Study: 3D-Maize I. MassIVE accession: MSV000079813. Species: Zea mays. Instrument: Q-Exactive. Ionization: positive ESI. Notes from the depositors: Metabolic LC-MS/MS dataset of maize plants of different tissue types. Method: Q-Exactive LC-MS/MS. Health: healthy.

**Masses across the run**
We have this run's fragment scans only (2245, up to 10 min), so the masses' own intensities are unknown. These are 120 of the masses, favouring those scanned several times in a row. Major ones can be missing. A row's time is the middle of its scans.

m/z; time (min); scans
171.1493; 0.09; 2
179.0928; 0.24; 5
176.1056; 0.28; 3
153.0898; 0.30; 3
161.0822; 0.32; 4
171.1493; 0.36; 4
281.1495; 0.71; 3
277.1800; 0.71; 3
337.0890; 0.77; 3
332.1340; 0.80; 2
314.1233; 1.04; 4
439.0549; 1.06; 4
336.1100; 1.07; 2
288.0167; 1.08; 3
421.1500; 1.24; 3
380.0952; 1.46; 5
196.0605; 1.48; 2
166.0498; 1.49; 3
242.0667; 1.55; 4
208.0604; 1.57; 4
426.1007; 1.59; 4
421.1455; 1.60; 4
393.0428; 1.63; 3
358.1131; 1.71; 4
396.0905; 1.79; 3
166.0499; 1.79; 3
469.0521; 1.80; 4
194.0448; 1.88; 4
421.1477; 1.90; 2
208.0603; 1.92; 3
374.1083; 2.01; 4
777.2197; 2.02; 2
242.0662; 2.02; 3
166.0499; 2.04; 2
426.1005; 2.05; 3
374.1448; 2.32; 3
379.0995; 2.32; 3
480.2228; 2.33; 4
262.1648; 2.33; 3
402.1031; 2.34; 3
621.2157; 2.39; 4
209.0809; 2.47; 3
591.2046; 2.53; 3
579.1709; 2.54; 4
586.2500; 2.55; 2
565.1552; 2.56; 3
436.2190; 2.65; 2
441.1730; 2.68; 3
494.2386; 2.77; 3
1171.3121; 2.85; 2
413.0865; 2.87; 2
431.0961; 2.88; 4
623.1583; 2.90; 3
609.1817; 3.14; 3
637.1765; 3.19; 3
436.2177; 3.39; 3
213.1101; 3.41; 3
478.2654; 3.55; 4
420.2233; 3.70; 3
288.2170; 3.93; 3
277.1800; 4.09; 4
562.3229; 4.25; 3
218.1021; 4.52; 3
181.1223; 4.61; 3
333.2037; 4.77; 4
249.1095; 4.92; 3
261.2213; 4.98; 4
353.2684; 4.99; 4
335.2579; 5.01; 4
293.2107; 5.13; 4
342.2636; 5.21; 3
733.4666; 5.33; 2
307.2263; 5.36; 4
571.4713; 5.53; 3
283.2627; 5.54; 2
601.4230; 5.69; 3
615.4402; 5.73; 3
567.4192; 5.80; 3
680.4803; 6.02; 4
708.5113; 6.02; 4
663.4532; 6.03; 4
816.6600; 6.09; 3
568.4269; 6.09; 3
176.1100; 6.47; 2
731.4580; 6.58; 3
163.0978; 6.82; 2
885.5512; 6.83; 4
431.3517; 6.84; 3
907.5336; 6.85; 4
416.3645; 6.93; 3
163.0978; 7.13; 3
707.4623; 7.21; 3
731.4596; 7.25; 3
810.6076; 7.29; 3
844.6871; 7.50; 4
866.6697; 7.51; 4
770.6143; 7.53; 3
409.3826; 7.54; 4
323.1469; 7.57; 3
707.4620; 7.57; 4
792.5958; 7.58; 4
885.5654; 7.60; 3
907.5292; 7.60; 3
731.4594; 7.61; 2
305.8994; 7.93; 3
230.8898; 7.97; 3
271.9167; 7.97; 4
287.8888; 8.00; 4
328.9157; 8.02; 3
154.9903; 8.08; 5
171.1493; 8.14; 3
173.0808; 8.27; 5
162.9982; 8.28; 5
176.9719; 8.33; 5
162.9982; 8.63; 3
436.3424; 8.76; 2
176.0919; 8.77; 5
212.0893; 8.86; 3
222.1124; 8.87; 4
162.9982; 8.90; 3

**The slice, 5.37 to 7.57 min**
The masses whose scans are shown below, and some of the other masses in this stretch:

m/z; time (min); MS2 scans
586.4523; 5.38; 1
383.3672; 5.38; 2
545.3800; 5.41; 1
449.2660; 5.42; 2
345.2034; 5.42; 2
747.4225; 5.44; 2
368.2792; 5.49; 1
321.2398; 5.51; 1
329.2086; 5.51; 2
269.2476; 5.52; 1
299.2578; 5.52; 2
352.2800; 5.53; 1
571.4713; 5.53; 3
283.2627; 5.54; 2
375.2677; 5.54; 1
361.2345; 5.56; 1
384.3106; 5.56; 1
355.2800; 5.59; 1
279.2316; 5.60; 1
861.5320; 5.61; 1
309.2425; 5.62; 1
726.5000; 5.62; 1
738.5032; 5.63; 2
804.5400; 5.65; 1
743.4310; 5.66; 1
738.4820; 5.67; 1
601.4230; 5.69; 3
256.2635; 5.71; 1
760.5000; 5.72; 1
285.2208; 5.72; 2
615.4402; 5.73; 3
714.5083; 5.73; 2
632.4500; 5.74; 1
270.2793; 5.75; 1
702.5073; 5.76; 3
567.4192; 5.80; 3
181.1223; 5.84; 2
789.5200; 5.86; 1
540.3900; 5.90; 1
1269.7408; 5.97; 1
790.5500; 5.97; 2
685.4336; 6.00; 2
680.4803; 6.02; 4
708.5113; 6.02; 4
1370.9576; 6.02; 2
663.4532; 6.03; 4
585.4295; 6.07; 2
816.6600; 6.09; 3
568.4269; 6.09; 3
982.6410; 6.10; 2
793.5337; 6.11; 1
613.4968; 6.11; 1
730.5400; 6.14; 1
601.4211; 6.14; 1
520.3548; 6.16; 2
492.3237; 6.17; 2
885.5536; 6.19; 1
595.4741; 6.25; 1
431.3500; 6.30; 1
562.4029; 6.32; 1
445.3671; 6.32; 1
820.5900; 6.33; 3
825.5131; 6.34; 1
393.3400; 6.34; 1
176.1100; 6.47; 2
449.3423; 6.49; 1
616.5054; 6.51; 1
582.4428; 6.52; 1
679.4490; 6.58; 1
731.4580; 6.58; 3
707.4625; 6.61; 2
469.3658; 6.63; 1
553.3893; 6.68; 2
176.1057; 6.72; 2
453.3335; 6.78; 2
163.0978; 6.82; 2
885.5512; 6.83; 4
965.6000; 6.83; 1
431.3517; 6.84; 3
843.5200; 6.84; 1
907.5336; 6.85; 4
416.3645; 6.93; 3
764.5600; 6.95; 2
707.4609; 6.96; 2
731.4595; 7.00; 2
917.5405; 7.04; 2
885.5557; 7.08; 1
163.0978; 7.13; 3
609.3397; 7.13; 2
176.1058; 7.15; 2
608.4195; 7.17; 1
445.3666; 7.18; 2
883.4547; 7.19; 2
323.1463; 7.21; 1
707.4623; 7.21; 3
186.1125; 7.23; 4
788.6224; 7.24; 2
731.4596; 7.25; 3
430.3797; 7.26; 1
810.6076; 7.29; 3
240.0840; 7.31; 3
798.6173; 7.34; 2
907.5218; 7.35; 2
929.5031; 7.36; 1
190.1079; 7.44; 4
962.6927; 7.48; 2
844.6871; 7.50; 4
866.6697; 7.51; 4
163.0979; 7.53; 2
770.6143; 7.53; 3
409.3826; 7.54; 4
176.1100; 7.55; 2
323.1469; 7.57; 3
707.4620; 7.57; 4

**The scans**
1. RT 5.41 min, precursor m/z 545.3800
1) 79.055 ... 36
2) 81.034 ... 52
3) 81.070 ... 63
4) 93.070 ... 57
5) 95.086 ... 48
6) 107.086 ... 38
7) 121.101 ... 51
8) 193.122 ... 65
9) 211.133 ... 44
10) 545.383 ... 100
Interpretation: Fragments with one fitting formula: 121.101 C9H13+, 107.086 C8H11+, 95.086 C7H11+, 93.070 C7H9+, 81.070 C6H9+, 81.034 C5H5O+, 79.055 C6H7+. Tentative formulas, best first: C28H53N2O8+ 0.46. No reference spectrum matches.

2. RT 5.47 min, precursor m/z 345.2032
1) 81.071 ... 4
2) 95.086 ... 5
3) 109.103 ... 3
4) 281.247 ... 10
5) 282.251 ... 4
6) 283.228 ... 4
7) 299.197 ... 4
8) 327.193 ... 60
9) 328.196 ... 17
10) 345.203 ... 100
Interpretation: C19H30NaO4+; most likely C19H30O4 as [M+Na]+. No structure assigned. Estimated probability 0.77.
Peak assignments: 81.071 = C6H9+; 95.086 = C7H11+; 327.193 = C19H28NaO3+; 345.203 = precursor

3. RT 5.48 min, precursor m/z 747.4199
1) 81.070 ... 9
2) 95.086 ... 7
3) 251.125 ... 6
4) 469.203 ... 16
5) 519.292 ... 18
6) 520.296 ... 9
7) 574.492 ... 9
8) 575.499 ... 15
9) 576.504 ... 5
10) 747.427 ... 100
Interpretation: Fragments with one fitting formula: 95.086 C7H11+, 81.070 C6H9+. No confident formula. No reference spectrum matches.

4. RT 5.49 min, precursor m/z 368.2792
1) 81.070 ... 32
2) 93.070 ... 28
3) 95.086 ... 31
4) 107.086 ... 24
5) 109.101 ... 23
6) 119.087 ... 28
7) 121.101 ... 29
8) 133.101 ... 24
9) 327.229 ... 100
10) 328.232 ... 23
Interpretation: C21H38NO4+; most likely C21H34O4 as [M+NH4]+. No structure assigned. Estimated probability 0.98.
Peak assignments: 81.070 = C6H9+; 93.070 = C7H9+; 95.086 = C7H11+; 107.086 = C8H11+; 109.101 = C8H13+; 121.101 = C9H13+; 133.101 = C10H13+

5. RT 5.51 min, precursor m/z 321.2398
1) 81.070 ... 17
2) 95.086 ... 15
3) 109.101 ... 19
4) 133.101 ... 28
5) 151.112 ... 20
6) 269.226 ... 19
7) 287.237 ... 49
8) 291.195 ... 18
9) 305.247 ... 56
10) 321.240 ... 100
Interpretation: Best ion formula, uncertain: C18H34NaO3+.

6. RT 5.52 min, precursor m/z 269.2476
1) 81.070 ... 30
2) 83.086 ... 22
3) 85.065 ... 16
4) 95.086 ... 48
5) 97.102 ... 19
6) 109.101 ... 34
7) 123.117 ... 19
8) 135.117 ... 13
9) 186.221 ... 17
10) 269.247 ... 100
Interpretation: C17H33O2+; most likely C17H32O2 as [M+H]+. No structure assigned. Estimated probability 0.81.
Peak assignments: 81.070 = C6H9+; 83.086 = C6H11+; 85.065 = C5H9O+; 95.086 = C7H11+; 97.102 = C7H13+; 109.101 = C8H13+; 123.117 = C9H15+; 135.117 = C10H15+; 269.247 = precursor

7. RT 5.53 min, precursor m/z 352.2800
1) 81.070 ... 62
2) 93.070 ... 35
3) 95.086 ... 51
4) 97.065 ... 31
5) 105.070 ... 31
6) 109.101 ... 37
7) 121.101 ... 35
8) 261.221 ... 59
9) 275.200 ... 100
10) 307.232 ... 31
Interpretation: Fragments with one fitting formula: 121.101 C9H13+, 109.101 C8H13+, 105.070 C8H9+, 97.065 C6H9O+, 95.086 C7H11+, 93.070 C7H9+, 81.070 C6H9+. No confident formula. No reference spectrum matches.

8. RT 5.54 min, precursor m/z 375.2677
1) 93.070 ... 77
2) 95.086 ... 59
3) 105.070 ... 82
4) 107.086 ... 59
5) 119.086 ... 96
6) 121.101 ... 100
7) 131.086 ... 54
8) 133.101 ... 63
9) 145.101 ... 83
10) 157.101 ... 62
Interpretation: Best ion formula, uncertain: C27H35O+. Estimated probability 0.74.
Structure candidates, most likely first: 3-hydroxy-10'-apo-alpha-carotenal, CC(C=CC=O)=CC=CC=C(C)C=CC=C(C)C=CC1C(C)=CC(O)CC1(C)C as [M+H-H2O]+ (13%); CC(C=CC=O)=CC=CC=C(C)C=CC=C(C)C=CC1C(C)=CC=CC1(C)C as [M+H]+ (in silico) (9%); other (78%)
Peak assignments: 93.070 = C7H9+; 95.086 = C7H11+; 105.070 = C8H9+; 107.086 = C8H11+; 119.086 = C9H11+; 121.101 = C9H13+; 131.086 = C10H11+; 133.101 = C10H13+; 145.101 = C11H13+; 157.101 = C12H13+

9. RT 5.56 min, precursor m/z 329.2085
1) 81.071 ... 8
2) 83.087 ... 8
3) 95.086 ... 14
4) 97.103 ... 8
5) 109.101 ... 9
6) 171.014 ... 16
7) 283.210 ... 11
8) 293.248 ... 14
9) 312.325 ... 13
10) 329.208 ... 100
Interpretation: Ion formula C19H30NaO3+; adduct and structure open. This ion alone may not settle the call.

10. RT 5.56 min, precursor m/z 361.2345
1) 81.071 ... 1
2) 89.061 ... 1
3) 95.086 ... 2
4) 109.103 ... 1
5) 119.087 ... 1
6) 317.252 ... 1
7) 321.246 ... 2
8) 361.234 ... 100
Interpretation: Best ion formula, uncertain: C20H34NaO4+. This ion alone may not settle the call.

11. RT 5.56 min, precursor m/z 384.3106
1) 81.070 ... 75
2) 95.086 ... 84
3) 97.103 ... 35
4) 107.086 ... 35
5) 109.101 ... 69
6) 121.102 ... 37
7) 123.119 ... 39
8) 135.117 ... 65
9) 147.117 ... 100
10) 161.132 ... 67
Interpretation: Best ion formula, uncertain: C22H42NO4+. Estimated probability 0.63.
Peak assignments: 81.070 = C6H9+; 95.086 = C7H11+; 107.086 = C8H11+; 109.101 = C8H13+; 121.102 = C9H13+; 135.117 = C10H15+; 147.117 = C11H15+; 161.132 = C12H17+

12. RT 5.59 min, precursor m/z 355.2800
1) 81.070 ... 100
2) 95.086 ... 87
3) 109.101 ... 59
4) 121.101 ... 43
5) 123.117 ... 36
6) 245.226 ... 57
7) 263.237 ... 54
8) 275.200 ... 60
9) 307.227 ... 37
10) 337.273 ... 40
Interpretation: Fragments with one fitting formula: 123.117 C9H15+, 121.101 C9H13+, 109.101 C8H13+, 95.086 C7H11+, 81.070 C6H9+. No confident formula. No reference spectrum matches.

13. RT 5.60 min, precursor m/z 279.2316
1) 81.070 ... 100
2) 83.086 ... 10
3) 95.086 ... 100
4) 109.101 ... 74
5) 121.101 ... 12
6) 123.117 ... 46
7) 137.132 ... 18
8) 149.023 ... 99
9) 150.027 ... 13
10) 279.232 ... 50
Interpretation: Probably FA 18:3, C18H30O2, as [M+H]+. Estimated probability 0.81.
Peak assignments: 81.070 = C6H9+; 83.086 = C6H11+; 95.086 = C7H11+; 109.101 = C8H13+; 121.101 = C9H13+; 123.117 = C9H15+; 137.132 = C10H17+; 279.232 = precursor

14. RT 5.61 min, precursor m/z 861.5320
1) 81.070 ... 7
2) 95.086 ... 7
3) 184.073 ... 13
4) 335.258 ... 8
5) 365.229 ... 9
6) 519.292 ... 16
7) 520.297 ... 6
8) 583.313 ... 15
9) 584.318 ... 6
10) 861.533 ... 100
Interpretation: Fragments with one fitting formula: 95.086 C7H11+, 81.070 C6H9+. No confident formula. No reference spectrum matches.

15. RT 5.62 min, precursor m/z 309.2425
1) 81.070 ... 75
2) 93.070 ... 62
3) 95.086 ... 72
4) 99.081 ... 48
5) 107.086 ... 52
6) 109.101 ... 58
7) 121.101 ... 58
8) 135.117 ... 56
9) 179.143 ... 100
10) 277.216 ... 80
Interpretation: Probably FA 18:3;O methyl ester, C19H32O3, as [M+H]+. Estimated probability 0.72.
Peak assignments: 81.070 = C6H9+; 93.070 = C7H9+; 95.086 = C7H11+; 99.081 = C6H11O+; 107.086 = C8H11+; 109.101 = C8H13+; 121.101 = C9H13+; 135.117 = C10H15+; 179.143 = C12H19O+; 277.216 = C18H29O2+

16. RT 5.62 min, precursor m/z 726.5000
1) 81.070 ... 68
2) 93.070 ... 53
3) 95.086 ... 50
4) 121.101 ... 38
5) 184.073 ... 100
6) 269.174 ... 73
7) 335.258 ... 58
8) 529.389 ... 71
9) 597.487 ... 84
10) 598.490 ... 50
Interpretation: Fragments with one fitting formula: 121.101 C9H13+, 95.086 C7H11+, 93.070 C7H9+, 81.070 C6H9+. Tentative formulas, best first: C40H74NO6P2+ 0.15. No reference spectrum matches.

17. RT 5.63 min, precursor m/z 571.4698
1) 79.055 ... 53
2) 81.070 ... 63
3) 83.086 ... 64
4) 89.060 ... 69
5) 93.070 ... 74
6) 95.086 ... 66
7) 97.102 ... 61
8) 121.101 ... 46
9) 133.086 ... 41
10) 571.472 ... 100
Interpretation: Best ion formula, uncertain: C37H63O4+.
Peak assignments: 79.055 = C6H7+; 81.070 = C6H9+; 83.086 = C6H11+; 93.070 = C7H9+; 95.086 = C7H11+; 97.102 = C7H13+; 121.101 = C9H13+; 571.472 = precursor

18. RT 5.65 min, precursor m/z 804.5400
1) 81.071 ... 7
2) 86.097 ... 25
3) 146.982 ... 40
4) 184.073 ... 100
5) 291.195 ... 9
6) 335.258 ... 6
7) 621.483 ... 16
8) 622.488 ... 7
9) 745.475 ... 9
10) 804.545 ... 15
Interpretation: Fragments with one fitting formula: 86.097 C5H12N+, 81.071 C6H9+. No confident formula. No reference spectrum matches.

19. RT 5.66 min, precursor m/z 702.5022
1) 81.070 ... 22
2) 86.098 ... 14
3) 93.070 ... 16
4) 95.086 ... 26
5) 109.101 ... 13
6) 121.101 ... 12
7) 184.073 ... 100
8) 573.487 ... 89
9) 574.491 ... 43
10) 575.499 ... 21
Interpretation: Fragments with one fitting formula: 121.101 C9H13+, 109.101 C8H13+, 95.086 C7H11+, 93.070 C7H9+, 81.070 C6H9+. No confident formula. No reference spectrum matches.

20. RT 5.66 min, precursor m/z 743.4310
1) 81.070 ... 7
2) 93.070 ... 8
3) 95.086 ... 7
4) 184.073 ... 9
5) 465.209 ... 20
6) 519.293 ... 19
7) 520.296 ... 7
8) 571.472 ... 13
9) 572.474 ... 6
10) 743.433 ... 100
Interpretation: Fragments with one fitting formula: 95.086 C7H11+, 93.070 C7H9+, 81.070 C6H9+. No confident formula. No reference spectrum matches.

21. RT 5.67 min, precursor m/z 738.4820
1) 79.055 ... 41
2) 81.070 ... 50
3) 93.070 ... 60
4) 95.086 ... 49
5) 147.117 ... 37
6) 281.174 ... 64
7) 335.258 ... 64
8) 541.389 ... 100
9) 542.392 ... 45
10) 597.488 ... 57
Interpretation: Best ion formula, uncertain: C40H68NO11+. This ion alone may not settle the call. Estimated probability 0.57.
Peak assignments: 79.055 = C6H7+; 81.070 = C6H9+; 93.070 = C7H9+; 95.086 = C7H11+; 147.117 = C11H15+; 281.174 = C16H25O4+; 335.258 = C21H35O3+; 541.389 = C34H53O5+; 597.488 = C39H65O4+

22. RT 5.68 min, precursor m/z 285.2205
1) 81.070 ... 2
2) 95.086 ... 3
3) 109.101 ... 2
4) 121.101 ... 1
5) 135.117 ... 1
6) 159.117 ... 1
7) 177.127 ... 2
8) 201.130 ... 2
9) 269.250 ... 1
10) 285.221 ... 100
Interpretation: Ion formula C20H29O+; adduct and structure open.

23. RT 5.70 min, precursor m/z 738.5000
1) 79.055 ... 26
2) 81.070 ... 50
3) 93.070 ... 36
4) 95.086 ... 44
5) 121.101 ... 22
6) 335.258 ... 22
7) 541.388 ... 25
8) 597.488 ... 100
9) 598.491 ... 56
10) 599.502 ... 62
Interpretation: Best ion formula, uncertain: C41H71NO8P+. What was isolated is the M+2 isotope of that ion. Estimated probability 0.59.

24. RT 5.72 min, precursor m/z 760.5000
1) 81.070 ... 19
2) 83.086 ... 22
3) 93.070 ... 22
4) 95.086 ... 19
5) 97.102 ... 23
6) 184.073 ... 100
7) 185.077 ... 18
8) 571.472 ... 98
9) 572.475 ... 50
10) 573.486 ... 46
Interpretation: Fragments with one fitting formula: 97.102 C7H13+, 95.086 C7H11+, 93.070 C7H9+, 83.086 C6H11+, 81.070 C6H9+. No confident formula. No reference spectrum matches.

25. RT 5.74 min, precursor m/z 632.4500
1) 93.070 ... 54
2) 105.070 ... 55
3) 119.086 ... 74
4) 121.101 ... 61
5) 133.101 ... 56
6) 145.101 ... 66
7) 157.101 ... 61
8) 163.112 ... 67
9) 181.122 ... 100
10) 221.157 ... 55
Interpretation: Fragments with one fitting formula: 157.101 C12H13+, 145.101 C11H13+, 133.101 C10H13+, 121.101 C9H13+, 119.086 C9H11+, 105.070 C8H9+, 93.070 C7H9+. No confident formula. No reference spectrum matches.

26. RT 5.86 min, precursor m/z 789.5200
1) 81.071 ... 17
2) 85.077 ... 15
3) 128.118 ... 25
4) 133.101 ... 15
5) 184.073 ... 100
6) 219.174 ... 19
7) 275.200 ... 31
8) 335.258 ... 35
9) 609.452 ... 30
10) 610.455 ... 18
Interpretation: Fragments with one fitting formula: 133.101 C10H13+, 128.118 C6H14N3+, 85.077 C4H9N2+, 81.071 C6H9+. No confident formula. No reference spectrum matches.

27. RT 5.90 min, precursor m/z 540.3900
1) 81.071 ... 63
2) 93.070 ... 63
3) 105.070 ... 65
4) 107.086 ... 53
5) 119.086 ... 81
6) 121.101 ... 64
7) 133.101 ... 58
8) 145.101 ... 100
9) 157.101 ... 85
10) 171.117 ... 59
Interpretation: Tentative formulas, best first: C30H54NO7+ 0.80. If C30H54NO7+: fragments: 171.117 C13H15+, 157.101 C12H13+, 145.101 C11H13+, 133.101 C10H13+, 121.101 C9H13+, 119.086 C9H11+, 107.086 C8H11+, 105.070 C8H9+, 93.070 C7H9+, 81.071 C6H9+. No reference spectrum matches.

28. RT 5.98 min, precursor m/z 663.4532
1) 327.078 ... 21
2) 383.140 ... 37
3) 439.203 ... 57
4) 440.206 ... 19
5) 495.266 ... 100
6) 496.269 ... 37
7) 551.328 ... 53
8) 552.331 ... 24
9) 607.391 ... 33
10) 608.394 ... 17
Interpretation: Tris(2,4-di-tert-butylphenyl)phosphate, C42H63O4P, [M+H]+, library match (level 2). SMILES CC(C)(C)c1ccc(OP(=O)(Oc2ccc(C(C)(C)C)cc2C(C)(C)C)Oc2ccc(C(C)(C)C)cc2C(C)(C)C)c(C(C)(C)C)c1.
Peak assignments: 327.078 = C18H16O4P+; 383.140 = C22H24O4P+; 439.203 = C26H32O4P+; 495.266 = C30H40O4P+; 551.328 = C34H48O4P+; 607.391 = C38H56O4P+

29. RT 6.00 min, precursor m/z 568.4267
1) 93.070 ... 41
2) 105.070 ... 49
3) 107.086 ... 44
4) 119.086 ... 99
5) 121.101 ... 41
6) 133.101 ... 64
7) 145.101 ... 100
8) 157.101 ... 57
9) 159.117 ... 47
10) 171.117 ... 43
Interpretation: Fragments with one fitting formula: 171.117 C13H15+, 159.117 C12H15+, 157.101 C12H13+, 145.101 C11H13+, 133.101 C10H13+, 121.101 C9H13+, 119.086 C9H11+, 107.086 C8H11+, 105.070 C8H9+, 93.070 C7H9+. Tentative formulas, best first: C38H54N3O+ 0.27. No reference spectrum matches.

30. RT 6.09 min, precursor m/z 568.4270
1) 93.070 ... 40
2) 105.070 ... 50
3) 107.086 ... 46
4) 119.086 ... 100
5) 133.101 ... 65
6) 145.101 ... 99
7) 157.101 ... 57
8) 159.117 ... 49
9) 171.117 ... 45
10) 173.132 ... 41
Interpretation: Fragments with one fitting formula: 173.132 C13H17+, 171.117 C13H15+, 159.117 C12H15+, 157.101 C12H13+, 145.101 C11H13+, 133.101 C10H13+, 119.086 C9H11+, 107.086 C8H11+, 105.070 C8H9+, 93.070 C7H9+. Tentative formulas, best first: C36H59NO2P+ 0.10. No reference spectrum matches.

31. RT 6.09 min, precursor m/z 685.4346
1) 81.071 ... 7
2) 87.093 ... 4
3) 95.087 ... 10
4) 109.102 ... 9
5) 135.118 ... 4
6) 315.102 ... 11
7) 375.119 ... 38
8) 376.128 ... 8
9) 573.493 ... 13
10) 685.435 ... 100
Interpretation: Elutes with scan 28, and together they fit one molecule, C42H63O4P, as [M+H]+ there and [M+Na]+ here. That would make the ion C42H63NaO4P+.

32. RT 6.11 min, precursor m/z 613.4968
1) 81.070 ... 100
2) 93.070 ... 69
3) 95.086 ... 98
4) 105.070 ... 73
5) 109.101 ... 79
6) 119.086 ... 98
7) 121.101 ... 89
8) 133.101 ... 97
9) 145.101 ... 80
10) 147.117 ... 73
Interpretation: Fragments with one fitting formula: 147.117 C11H15+, 145.101 C11H13+, 133.101 C10H13+, 121.101 C9H13+, 119.086 C9H11+, 109.101 C8H13+, 105.070 C8H9+, 95.086 C7H11+, 93.070 C7H9+, 81.070 C6H9+. No confident formula. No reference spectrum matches.

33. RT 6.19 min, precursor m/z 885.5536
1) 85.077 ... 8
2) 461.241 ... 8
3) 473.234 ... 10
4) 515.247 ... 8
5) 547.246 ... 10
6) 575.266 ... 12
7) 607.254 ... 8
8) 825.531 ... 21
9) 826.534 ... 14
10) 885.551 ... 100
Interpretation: Best ion formula, uncertain: C55H73N4O6+. This scan alone may not settle the call. Estimated probability 0.81.
Structure candidates for C55H72N4O6 [M+H]+, most likely first: C=CC1=C(C)C2=NC1=CC1=NC(=C(CC)C1=CO)C=C1N=C3C(=C1C)C(=O)C(C(=O)OC)C3=C1NC(=C2)C(C)C1CCC(=O)OCC=C(C)CCCC(C)CCCC(C)CCCC(C)C (4%); CCC1c2cc3[nH]c4c(c3C)C(=O)C(C(=O)OC)=c4c3nc(cc4[nH]c(cc(n2)C1C)c(=C(C)O)c4C)C(C)C3CCC(=O)OCC=C(C)CCCC(C)CCC=C(C)CCC=C(C)C (4%); C=Cc1c(C)c2cc3nc(c4c5[nH]c(cc6nc(cc1[nH]2)C(C)=C6CC)c(C)c5C(=O)C4C(=O)OC)C(CCC(=O)OCC=C(C)CCCC(C)CCC(=O)C(C)CCCC(C)C)C3C (in silico) (3%); other (89%)
Peak assignments: 85.077 = C4H9N2+; 461.241 = C23H33N4O6+; 547.246 = C34H33N3O4+•; 575.266 = C35H35N4O4+; 607.254 = C35H35N4O6+; 825.531 = C53H69N4O4+; 885.551 = precursor

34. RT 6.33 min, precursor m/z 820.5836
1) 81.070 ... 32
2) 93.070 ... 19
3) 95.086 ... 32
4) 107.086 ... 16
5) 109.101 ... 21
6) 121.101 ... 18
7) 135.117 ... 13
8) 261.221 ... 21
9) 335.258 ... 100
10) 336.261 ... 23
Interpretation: Fragments with one fitting formula: 135.117 C10H15+, 121.101 C9H13+, 109.101 C8H13+, 107.086 C8H11+, 95.086 C7H11+, 93.070 C7H9+, 81.070 C6H9+. No confident formula. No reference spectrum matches.

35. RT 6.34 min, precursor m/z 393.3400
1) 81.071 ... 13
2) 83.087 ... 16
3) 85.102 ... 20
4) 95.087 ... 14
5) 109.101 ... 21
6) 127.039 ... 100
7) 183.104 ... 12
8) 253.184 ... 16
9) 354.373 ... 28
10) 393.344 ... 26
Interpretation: Fragments with one fitting formula: 127.039 C6H7O3+, 109.101 C8H13+, 85.102 C6H13+. No confident formula. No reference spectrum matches.

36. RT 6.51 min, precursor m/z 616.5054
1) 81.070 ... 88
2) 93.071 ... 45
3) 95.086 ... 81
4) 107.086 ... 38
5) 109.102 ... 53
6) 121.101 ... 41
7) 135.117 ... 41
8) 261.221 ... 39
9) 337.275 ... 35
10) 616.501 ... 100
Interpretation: Fragments with one fitting formula: 135.117 C10H15+, 121.101 C9H13+, 109.102 C8H13+, 107.086 C8H11+, 95.086 C7H11+, 93.071 C7H9+, 81.070 C6H9+. Tentative formulas, best first: C37H66N3O4+ 0.15. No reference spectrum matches.

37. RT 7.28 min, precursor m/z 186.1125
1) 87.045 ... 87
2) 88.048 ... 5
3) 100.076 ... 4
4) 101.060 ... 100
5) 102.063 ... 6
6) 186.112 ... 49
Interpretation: Ion formula C9H16NO3+; adduct and structure open. Estimated probability 0.99.
Peak assignments: 87.045 = C4H7O2+; 101.060 = C5H9O2+; 186.112 = precursor

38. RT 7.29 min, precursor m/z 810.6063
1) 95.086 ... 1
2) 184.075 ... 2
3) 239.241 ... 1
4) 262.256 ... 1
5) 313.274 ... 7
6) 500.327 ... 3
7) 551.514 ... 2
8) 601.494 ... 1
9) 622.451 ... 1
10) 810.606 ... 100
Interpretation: Lipid HexCer 38:1;O4 (C44H85NO10, [M+Na]+); chains and positions are not fixed. This ion alone may not settle the call. Estimated probability 0.90.
Peak assignments: 95.086 = C7H11+; 313.274 = C19H37O3+; 622.451 = C32H64NO10+; 810.606 = precursor

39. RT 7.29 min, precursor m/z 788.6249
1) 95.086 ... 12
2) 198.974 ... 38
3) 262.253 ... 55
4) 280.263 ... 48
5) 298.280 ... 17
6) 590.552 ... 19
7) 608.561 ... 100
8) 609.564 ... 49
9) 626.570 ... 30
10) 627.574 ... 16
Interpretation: C44H86NO10+; most likely C44H85NO10 as [M+H]+. No structure assigned. Estimated probability 0.98. Class: Fatty Acyls.
Peak assignments: 95.086 = C7H11+; 262.253 = C18H32N+; 280.263 = C18H34NO+; 590.552 = C38H72NO3+; 608.561 = C38H74NO4+; 626.570 = C38H76NO5+; 627.574 = C42H75O3+

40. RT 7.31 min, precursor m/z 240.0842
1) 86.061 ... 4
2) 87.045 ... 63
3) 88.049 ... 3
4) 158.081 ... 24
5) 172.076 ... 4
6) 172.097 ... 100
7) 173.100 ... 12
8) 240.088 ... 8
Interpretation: C9H15NNaO5+; most likely C9H15NO5 as [M+Na]+. No structure assigned. Estimated probability 0.92. Class: Carboxylic acids and derivatives. This ion alone may not settle the call.
Peak assignments: 87.045 = C4H7O2+; 158.081 = C7H12NO3+; 172.097 = C8H14NO3+

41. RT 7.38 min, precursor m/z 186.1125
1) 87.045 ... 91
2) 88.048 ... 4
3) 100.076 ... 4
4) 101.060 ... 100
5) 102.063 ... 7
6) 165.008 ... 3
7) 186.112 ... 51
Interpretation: Ion formula C9H16NO3+; adduct and structure open. Estimated probability 0.99.
Peak assignments: 87.045 = C4H7O2+; 100.076 = C5H10NO+; 101.060 = C5H9O2+; 186.112 = precursor

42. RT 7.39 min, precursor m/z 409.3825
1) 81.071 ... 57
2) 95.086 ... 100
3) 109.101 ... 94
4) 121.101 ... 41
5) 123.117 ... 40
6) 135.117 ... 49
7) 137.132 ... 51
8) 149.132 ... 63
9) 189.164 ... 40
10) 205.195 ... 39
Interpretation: Ion formula C30H49+; adduct and structure open. Estimated probability 1.00.
Peak assignments: 95.086 = C7H11+; 109.101 = C8H13+; 121.101 = C9H13+; 123.117 = C9H15+; 135.117 = C10H15+; 137.132 = C10H17+; 149.132 = C11H17+; 189.164 = C14H21+; 205.195 = C15H25+

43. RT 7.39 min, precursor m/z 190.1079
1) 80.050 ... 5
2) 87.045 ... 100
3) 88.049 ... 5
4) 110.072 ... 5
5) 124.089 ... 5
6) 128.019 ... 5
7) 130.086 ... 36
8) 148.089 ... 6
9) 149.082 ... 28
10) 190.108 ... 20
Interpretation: Ion formula C8H16NO4+; adduct and structure open. Estimated probability 0.91.
Peak assignments: 80.050 = C5H6N+; 87.045 = C4H7O2+; 130.086 = C6H12NO2+; 190.108 = precursor

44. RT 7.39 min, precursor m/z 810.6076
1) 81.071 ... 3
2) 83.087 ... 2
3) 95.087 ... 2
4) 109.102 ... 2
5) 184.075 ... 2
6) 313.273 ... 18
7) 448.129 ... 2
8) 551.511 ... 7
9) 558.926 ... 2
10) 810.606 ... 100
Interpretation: Comes out with scan 39, and the two masses fit one molecule, C44H85NO10, as [M+H]+ there and [M+Na]+ here. Lipid HexCer 38:1;O4 (C44H85NO10, [M+Na]+); chains and positions are not fixed. This ion alone may not settle the call. Estimated probability 0.90.
Peak assignments: 81.071 = C6H9+; 184.075 = C12H10NO+; 313.273 = C19H37O3+; 810.606 = precursor

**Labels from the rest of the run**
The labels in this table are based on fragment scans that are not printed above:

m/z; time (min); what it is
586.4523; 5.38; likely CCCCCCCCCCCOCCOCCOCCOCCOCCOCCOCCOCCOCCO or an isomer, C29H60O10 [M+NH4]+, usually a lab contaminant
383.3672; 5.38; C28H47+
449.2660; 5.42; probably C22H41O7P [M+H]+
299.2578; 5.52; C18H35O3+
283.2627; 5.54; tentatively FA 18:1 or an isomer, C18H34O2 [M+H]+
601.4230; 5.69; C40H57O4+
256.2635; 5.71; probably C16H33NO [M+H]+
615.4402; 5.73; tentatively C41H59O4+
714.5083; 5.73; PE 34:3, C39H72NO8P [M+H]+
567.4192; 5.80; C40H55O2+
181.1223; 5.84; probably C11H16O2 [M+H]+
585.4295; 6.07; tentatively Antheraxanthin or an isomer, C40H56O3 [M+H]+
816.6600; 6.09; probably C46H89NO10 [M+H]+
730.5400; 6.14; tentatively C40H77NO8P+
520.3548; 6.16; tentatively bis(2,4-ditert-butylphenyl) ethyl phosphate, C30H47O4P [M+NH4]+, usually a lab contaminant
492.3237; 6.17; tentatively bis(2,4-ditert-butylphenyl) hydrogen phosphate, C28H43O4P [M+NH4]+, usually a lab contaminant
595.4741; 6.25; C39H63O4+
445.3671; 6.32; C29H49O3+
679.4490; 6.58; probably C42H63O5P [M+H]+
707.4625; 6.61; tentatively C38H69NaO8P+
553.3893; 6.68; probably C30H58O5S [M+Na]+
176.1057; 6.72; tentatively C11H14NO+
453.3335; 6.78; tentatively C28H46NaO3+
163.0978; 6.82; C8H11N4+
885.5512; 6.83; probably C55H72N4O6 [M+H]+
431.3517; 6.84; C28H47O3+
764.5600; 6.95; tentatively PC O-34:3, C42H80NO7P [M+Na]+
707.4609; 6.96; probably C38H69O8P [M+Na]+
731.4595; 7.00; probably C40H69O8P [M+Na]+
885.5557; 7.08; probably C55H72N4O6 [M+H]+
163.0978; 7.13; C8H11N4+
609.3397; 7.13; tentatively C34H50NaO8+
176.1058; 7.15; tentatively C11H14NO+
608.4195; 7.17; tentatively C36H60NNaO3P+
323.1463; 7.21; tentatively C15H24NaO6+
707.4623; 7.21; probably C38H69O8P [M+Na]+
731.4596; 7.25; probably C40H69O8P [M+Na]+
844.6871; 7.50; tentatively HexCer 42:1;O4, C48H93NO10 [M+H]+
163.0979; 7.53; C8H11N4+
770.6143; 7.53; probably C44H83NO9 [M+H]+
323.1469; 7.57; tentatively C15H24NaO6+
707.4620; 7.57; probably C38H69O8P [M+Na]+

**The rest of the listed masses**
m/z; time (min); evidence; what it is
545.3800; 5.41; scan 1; unassigned
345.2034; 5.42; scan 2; probably C19H30O4 [M+Na]+
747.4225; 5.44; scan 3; unassigned
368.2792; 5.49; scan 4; probably C21H34O4 [M+NH4]+
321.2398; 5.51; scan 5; tentatively C18H34NaO3+
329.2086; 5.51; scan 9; probably C19H30NaO3+
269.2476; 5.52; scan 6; probably C17H32O2 [M+H]+
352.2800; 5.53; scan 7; unassigned
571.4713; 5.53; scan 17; tentatively C37H63O4+
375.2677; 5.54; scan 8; tentatively C27H35O+
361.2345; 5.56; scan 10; tentatively C20H34NaO4+
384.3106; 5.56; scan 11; tentatively C22H42NO4+
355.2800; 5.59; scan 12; unassigned
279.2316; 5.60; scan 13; likely FA 18:3, C18H30O2 [M+H]+
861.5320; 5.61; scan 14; unassigned
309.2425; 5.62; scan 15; likely FA 18:3;O methyl ester, C19H32O3 [M+H]+
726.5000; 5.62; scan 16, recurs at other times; unassigned (perhaps background, or a peak's tail)
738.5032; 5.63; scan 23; perhaps an isotope peak of C41H71NO8P+
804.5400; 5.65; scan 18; unassigned
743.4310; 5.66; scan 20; unassigned
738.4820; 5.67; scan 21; tentatively C40H68NO11+
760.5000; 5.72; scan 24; unassigned
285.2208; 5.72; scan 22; probably C20H29O+
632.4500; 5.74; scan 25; unassigned
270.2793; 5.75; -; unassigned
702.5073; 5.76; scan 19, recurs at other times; unassigned (perhaps background, or a peak's tail)
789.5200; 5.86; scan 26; unassigned
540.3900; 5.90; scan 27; unassigned
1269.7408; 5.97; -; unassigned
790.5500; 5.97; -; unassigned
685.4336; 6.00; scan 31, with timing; probably [M+Na]+ of the molecule that gives 663.4532 (putatively Tris(2,4-di-tert-butylphenyl)phosphate), usually a lab contaminant
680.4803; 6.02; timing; probably [M+NH4]+ of the molecule that gives 663.4532 (putatively Tris(2,4-di-tert-butylphenyl)phosphate), usually a lab contaminant
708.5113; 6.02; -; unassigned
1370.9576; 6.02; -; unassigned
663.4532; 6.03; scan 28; putatively Tris(2,4-di-tert-butylphenyl)phosphate, C42H63O4P [M+H]+, usually a lab contaminant
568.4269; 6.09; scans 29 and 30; unassigned
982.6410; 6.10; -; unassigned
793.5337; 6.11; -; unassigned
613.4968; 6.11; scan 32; unassigned
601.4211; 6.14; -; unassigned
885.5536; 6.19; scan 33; tentatively C55H73N4O6+
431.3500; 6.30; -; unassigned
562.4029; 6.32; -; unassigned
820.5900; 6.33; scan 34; unassigned
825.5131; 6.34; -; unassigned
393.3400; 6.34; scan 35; unassigned
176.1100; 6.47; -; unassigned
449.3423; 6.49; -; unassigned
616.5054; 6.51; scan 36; unassigned
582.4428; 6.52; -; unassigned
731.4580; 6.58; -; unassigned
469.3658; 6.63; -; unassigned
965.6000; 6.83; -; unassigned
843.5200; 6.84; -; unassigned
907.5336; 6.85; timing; probably [M+Na]+ of the molecule that gives 885.5512 (C55H72N4O6)
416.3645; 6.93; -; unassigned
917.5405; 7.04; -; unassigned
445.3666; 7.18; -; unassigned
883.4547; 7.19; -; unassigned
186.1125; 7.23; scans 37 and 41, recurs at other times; C9H16NO3+ (perhaps background, or a peak's tail)
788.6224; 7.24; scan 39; probably C44H85NO10 [M+H]+
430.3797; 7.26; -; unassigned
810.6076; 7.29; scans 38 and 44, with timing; probably [M+Na]+ of the molecule that gives 788.6224 (C44H85NO10)
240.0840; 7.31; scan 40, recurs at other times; probably C9H15NO5 [M+Na]+ (perhaps background, or a peak's tail)
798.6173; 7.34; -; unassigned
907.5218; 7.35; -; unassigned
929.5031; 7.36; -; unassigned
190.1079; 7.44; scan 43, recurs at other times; C8H16NO4+ (perhaps background, or a peak's tail)
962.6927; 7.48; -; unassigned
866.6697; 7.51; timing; probably [M+Na]+ of the molecule that gives 844.6871 (tentatively HexCer 42:1;O4)
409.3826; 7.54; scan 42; C30H49+
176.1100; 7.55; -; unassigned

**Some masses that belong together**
- At 6.03 min, 3 masses probably come from one molecule, putatively Tris(2,4-di-tert-butylphenyl)phosphate (C42H63O4P), usually a lab contaminant: 663.4532 [M+H]+, 685.4336 [M+Na]+ and 680.4803 [M+NH4]+.
- At 6.83 min, 2 masses probably come from one molecule, C55H72N4O6: 885.5512 [M+H]+ and 907.5336 [M+Na]+.
- At 7.24 min, 2 masses probably come from one molecule, C44H85NO10: 788.6224 [M+H]+ and 810.6076 [M+Na]+.
- At 7.50 min, 2 masses probably come from one molecule, tentatively HexCer 42:1;O4 (C48H93NO10): 844.6871 [M+H]+ and 866.6697 [M+Na]+.